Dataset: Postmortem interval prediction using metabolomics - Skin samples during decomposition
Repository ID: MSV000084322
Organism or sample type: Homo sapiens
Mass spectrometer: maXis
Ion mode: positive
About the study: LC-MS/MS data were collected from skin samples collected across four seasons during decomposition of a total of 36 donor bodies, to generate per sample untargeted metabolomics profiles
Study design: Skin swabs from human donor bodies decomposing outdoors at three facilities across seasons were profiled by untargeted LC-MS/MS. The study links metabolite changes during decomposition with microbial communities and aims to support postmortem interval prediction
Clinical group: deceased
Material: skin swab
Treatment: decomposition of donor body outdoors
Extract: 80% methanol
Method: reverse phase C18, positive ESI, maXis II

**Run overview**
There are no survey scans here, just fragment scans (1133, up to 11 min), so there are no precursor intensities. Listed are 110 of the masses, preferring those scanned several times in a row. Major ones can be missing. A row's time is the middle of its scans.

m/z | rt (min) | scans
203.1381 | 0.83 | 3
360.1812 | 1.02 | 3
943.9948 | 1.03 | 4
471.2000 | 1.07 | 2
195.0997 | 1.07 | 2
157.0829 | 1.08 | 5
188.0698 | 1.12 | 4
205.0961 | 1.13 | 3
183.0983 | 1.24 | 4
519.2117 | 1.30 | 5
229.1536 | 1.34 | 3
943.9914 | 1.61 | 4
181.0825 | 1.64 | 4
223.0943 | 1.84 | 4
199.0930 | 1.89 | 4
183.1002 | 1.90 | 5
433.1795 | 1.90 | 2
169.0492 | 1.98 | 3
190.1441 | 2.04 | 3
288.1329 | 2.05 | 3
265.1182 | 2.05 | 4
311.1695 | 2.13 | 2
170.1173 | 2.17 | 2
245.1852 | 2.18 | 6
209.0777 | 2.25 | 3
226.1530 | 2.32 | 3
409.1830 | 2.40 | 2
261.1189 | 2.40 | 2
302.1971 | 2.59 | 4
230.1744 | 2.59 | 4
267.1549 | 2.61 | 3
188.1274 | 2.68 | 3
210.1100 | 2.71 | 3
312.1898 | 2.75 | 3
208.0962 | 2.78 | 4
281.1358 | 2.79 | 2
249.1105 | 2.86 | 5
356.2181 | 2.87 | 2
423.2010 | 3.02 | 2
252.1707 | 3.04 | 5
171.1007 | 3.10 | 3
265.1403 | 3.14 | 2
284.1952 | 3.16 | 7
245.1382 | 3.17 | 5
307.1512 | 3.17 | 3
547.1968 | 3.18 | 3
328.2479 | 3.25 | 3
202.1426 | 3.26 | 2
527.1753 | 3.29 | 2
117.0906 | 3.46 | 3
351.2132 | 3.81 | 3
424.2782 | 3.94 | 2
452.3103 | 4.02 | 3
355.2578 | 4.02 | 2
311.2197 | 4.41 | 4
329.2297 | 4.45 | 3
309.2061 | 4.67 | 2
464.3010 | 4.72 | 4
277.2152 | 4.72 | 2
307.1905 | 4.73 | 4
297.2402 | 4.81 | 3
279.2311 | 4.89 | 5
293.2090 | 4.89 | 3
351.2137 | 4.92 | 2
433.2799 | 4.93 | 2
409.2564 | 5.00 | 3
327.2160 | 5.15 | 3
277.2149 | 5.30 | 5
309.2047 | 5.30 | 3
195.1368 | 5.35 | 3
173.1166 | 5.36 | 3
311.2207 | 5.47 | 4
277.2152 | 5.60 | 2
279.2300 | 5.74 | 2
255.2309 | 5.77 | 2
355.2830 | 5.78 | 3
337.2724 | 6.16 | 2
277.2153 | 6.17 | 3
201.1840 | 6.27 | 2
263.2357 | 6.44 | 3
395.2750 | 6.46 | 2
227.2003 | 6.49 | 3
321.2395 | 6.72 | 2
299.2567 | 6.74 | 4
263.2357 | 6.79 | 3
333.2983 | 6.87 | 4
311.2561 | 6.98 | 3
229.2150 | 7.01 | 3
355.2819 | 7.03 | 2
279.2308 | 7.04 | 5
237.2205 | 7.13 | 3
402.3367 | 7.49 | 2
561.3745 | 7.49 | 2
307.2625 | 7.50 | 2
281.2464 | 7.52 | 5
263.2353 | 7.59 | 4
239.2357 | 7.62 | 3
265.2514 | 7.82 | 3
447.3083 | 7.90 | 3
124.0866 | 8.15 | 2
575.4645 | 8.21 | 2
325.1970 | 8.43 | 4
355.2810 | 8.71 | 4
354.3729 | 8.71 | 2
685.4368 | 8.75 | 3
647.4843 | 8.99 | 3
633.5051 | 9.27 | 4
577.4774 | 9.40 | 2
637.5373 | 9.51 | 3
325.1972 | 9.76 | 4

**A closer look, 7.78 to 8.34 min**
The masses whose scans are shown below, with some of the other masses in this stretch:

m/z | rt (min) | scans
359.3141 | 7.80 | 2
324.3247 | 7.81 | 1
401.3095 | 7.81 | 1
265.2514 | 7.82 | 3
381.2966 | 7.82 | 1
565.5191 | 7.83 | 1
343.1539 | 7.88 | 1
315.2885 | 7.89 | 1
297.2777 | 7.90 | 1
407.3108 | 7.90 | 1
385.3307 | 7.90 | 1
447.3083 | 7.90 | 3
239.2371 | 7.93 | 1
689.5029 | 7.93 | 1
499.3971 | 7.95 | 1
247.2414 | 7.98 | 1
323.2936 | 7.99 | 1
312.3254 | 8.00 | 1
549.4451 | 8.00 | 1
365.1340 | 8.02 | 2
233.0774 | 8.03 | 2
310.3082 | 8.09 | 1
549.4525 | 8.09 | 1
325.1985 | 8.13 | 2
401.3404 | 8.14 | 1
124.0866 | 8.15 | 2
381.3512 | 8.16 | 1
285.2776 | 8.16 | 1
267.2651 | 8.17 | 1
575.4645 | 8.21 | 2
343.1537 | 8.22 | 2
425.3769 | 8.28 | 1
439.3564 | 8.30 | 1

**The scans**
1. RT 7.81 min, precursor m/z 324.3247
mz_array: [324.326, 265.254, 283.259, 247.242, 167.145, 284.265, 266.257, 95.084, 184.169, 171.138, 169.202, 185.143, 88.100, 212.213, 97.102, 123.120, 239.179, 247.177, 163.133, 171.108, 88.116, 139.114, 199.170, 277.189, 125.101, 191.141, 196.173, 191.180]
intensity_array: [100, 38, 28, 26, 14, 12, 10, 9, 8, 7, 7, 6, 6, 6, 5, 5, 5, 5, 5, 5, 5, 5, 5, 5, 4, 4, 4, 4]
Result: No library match. No confident formula. Neutral losses: C3H9N to 265.254. Small ions: 97.102 C7H13+.

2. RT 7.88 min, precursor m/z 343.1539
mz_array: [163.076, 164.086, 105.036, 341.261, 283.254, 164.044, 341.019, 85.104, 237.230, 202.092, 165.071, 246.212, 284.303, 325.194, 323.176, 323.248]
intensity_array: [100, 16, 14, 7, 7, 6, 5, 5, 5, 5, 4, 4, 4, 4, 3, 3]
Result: [M+H]+ of C20H22O5, probably Di(propylene glycol) dibenzoate, CC(COCC(C)OC(=O)c1ccccc1)OC(=O)c1ccccc1. (p = 0.81).
Candidates for C20H22O5 [M+H]+, with the chance of each:
Di(propylene glycol) dibenzoate, CC(COCC(C)OC(=O)c1ccccc1)OC(=O)c1ccccc1 (0.81)
not listed (0.19)

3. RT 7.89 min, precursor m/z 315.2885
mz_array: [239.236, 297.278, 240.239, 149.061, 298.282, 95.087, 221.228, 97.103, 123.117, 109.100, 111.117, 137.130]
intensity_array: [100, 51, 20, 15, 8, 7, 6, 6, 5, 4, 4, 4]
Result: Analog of Ceratodictyol (CCCCCCCCCCC(O)C=CCCCOCC(O)CO); mass difference -15.9949, -O. So [M+H]+ of C19H38O3. Probably one oxygen fewer (a deoxy form); the site is not known. Treat the relationship as a lead only.

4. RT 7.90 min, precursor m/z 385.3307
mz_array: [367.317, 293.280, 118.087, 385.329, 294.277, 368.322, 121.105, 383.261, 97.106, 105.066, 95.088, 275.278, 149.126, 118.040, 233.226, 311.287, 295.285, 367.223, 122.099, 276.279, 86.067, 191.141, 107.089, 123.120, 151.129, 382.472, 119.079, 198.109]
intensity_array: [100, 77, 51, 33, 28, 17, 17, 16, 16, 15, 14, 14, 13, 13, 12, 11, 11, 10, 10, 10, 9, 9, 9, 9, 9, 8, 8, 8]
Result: Tentatively the lipid MG 20:1 (C23H44O4, [M+H]+). Some main peaks are unassigned, so the spectrum may be mixed.

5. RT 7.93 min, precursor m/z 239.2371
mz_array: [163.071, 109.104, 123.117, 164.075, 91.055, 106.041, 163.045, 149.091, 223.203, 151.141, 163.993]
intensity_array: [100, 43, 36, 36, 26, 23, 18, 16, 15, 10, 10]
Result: Ion formula probably C16H31O+. Some main peaks are unassigned, so the spectrum may be mixed.

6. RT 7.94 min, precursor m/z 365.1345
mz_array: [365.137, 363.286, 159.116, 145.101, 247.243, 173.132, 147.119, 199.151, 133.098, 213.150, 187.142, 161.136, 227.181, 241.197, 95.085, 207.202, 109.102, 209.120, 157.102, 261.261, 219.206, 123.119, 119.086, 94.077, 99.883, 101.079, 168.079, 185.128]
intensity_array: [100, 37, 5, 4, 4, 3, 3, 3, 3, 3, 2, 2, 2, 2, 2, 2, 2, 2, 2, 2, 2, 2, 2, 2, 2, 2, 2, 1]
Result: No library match. No confident formula. Small ions: 157.102 C12H13+, 109.102 C8H13+.

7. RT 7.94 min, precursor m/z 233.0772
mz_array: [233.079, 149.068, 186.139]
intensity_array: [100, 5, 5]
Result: Ion formula probably C11H14NaO4+. This ion alone may not settle the call.

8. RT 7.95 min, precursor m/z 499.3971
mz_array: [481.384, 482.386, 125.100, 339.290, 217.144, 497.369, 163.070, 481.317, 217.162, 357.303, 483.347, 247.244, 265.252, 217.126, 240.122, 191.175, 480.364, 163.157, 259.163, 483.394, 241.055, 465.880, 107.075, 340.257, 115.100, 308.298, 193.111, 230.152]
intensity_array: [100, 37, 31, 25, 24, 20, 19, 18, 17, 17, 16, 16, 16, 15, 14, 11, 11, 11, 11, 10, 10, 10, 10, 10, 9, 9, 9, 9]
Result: Ion formula probably C29H55O6+. A better scan would help confirm this. Some main peaks are unassigned, so the spectrum may be mixed.

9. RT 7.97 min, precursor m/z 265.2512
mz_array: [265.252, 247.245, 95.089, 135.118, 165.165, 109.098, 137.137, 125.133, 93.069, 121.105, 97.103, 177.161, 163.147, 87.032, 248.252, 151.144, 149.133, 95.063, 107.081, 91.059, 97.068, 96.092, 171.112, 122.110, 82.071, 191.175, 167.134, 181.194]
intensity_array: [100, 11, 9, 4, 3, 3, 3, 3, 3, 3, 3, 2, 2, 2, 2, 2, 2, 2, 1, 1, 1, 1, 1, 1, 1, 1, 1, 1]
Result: The ion is C18H33O+.

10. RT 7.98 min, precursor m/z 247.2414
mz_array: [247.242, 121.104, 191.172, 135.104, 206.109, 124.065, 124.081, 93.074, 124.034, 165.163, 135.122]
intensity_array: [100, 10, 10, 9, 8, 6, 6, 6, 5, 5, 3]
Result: Ion formula probably C18H31+. This ion alone may not settle the call.

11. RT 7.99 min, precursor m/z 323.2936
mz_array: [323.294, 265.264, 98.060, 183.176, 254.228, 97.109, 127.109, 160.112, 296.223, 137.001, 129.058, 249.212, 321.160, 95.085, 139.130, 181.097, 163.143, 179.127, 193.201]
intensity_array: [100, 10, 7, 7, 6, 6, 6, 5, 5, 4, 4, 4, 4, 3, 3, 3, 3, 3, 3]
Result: Ion formula probably C21H39O2+. This ion alone may not settle the call.

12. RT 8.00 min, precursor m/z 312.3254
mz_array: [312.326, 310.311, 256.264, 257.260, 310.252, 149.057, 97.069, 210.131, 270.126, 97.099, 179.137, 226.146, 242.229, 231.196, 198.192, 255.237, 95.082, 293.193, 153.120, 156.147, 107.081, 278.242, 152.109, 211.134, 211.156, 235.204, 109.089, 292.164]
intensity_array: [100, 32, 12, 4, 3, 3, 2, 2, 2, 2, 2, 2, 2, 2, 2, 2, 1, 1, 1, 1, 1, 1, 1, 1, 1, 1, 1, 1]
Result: Ion formula probably C20H42NO+.

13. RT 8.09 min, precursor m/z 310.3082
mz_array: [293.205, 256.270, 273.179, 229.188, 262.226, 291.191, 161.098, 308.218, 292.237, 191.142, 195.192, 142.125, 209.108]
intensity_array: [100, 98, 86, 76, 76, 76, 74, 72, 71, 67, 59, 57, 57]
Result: Ion formula probably C20H40NO+. A better scan would help confirm this.

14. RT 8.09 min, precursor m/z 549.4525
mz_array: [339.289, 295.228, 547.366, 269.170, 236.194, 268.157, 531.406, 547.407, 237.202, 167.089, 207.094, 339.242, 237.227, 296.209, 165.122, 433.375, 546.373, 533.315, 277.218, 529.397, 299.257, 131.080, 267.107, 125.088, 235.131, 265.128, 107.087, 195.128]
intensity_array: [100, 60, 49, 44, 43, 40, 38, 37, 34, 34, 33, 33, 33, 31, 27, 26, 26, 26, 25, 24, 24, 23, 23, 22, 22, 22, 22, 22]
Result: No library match. No confident formula. Small ions: 165.122 C6H17N2O3+, 131.080 C5H11N2O2+, 107.087 C8H11+.

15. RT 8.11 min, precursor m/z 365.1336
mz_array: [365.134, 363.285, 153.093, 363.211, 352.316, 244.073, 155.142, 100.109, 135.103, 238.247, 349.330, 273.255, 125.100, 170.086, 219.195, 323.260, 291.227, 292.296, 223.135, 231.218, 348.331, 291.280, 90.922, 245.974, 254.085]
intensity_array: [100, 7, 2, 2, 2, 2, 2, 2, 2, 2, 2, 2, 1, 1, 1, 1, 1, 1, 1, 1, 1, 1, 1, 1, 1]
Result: The ion is C20H22NaO5+. This ion alone may not settle the call.

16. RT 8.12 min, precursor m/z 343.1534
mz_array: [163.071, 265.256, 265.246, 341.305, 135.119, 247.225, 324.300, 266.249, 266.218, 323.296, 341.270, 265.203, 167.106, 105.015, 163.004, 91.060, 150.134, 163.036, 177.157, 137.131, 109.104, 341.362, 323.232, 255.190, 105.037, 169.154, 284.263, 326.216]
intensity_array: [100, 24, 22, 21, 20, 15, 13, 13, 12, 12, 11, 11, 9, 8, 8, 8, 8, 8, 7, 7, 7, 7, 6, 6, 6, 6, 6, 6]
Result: Ion formula probably C20H23O5+. A better scan would help confirm this. Some main peaks are unassigned, so the spectrum may be mixed.

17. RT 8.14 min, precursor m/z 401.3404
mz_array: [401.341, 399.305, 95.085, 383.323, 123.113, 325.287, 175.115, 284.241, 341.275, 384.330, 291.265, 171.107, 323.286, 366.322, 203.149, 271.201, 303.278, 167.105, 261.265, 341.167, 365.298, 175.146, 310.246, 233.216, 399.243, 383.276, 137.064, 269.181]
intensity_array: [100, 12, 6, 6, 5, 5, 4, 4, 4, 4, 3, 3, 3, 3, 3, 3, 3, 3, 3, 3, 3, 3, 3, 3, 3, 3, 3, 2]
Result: Ion formula probably C27H45O2+. A better scan would help confirm this.

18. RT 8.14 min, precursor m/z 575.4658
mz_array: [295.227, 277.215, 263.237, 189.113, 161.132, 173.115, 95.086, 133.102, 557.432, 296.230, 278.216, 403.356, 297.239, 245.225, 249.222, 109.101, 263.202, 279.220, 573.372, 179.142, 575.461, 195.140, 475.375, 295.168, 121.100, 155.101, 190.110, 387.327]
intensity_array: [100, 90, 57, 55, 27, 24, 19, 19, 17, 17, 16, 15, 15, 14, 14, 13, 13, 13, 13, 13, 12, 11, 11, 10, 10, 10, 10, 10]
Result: Ion formula probably C36H63O5+. (p = 0.62).
Candidates for C36H62O5 [M+H]+, with the chance of each:
CCCCCC=CCC=CCCCCCCCC(=O)OC(CCCCCCCC(=O)CC=CCCCCC)C(=O)O (0.09)
COCC1OC(OC2CCC3(C)C(=CCC4C3CCC3(C)C(C(C)CCCC(C)C)CCC43)C2)CC(OC)C1OC (0.07)
not listed (0.84)

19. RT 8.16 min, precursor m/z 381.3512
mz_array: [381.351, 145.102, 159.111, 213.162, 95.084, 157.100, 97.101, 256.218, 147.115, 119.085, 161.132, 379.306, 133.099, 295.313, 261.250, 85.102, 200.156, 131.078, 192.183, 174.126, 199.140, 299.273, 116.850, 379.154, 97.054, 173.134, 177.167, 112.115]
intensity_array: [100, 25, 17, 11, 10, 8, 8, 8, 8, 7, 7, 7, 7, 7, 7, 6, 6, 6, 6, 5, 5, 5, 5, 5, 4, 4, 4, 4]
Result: Ion formula probably C28H45+. A better scan would help confirm this.

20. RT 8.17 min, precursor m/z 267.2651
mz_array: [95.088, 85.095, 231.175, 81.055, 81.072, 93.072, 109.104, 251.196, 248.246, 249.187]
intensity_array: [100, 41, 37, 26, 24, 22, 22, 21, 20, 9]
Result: Ion formula probably C18H35O+. A better scan would help confirm this. Some main peaks are unassigned, so the spectrum may be mixed.

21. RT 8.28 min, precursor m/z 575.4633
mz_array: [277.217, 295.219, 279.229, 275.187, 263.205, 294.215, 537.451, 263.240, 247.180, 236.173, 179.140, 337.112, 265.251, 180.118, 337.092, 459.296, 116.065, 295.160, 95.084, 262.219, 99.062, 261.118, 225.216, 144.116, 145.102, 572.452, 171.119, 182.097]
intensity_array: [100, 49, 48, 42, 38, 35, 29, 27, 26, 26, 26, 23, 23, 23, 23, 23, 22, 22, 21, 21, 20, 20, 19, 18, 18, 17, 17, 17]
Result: Ion formula probably C36H63O5+. A better scan would help confirm this. Some main peaks are unassigned, so the spectrum may be mixed.

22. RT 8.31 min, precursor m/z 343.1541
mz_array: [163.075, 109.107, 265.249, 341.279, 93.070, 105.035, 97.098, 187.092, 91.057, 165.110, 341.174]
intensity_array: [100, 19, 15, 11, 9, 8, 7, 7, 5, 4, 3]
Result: [M+H]+ of C20H22O5, probably Di(propylene glycol) dibenzoate, CC(COCC(C)OC(=O)c1ccccc1)OC(=O)c1ccccc1. (p = 0.84).
Candidates for C20H22O5 [M+H]+, with the chance of each:
Di(propylene glycol) dibenzoate, CC(COCC(C)OC(=O)c1ccccc1)OC(=O)c1ccccc1 (0.84)
2-(2-benzoyloxypropoxy)propyl benzoate, CC(COC(=O)c1ccccc1)OCC(C)OC(=O)c1ccccc1 (0.04)
not listed (0.12)

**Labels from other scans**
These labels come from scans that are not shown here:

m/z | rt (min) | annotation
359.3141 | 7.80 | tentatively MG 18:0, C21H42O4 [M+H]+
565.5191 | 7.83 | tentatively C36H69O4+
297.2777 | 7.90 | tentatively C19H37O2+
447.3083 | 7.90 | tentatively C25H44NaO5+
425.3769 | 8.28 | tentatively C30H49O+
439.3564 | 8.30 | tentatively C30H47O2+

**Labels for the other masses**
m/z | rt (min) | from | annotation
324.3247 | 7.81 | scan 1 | unassigned
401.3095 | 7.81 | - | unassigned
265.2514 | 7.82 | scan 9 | probably C18H33O+
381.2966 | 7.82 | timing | probably [M+Na]+ of the molecule that gives 359.3141 (tentatively MG 18:0)
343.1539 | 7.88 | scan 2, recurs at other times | likely Di(propylene glycol) dibenzoate, C20H22O5 [M+H]+, usually a lab contaminant (perhaps background, or a peak's tail)
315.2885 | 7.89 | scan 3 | probably C19H38O3 [M+H]+
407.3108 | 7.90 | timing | probably [M+Na]+ of the molecule that gives 385.3307 (tentatively MG 20:1)
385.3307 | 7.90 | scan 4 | tentatively MG 20:1, C23H44O4 [M+H]+ (the spectrum may be mixed)
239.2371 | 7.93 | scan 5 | tentatively C16H31O+ (the spectrum may be mixed)
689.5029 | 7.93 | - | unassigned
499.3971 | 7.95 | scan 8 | tentatively C29H55O6+ (the spectrum may be mixed)
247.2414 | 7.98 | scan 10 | tentatively C18H31+
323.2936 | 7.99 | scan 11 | tentatively C21H39O2+
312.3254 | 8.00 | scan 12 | tentatively C20H42NO+
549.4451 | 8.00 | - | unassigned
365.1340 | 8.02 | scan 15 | probably C20H22NaO5+
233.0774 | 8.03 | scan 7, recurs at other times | tentatively C11H14NaO4+ (perhaps background, or a peak's tail)
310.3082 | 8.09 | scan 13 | tentatively C20H40NO+
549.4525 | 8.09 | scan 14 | unassigned
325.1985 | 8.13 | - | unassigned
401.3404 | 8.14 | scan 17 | tentatively C27H45O2+
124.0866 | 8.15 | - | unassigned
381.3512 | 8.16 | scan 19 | tentatively C28H45+
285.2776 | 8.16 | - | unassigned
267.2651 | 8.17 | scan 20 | tentatively C18H35O+ (the spectrum may be mixed)
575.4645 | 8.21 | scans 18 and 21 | tentatively C36H63O5+
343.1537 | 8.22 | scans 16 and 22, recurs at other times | likely Di(propylene glycol) dibenzoate, C20H22O5 [M+H]+, usually a lab contaminant (perhaps background, or a peak's tail)

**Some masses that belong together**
- At 7.80 min, 2 masses probably come from one molecule, tentatively MG 18:0 (C21H42O4): 359.3141 [M+H]+ and 381.2966 [M+Na]+.
- At 7.90 min, 2 masses probably come from one molecule, tentatively MG 20:1 (C23H44O4): 385.3307 [M+H]+ and 407.3108 [M+Na]+.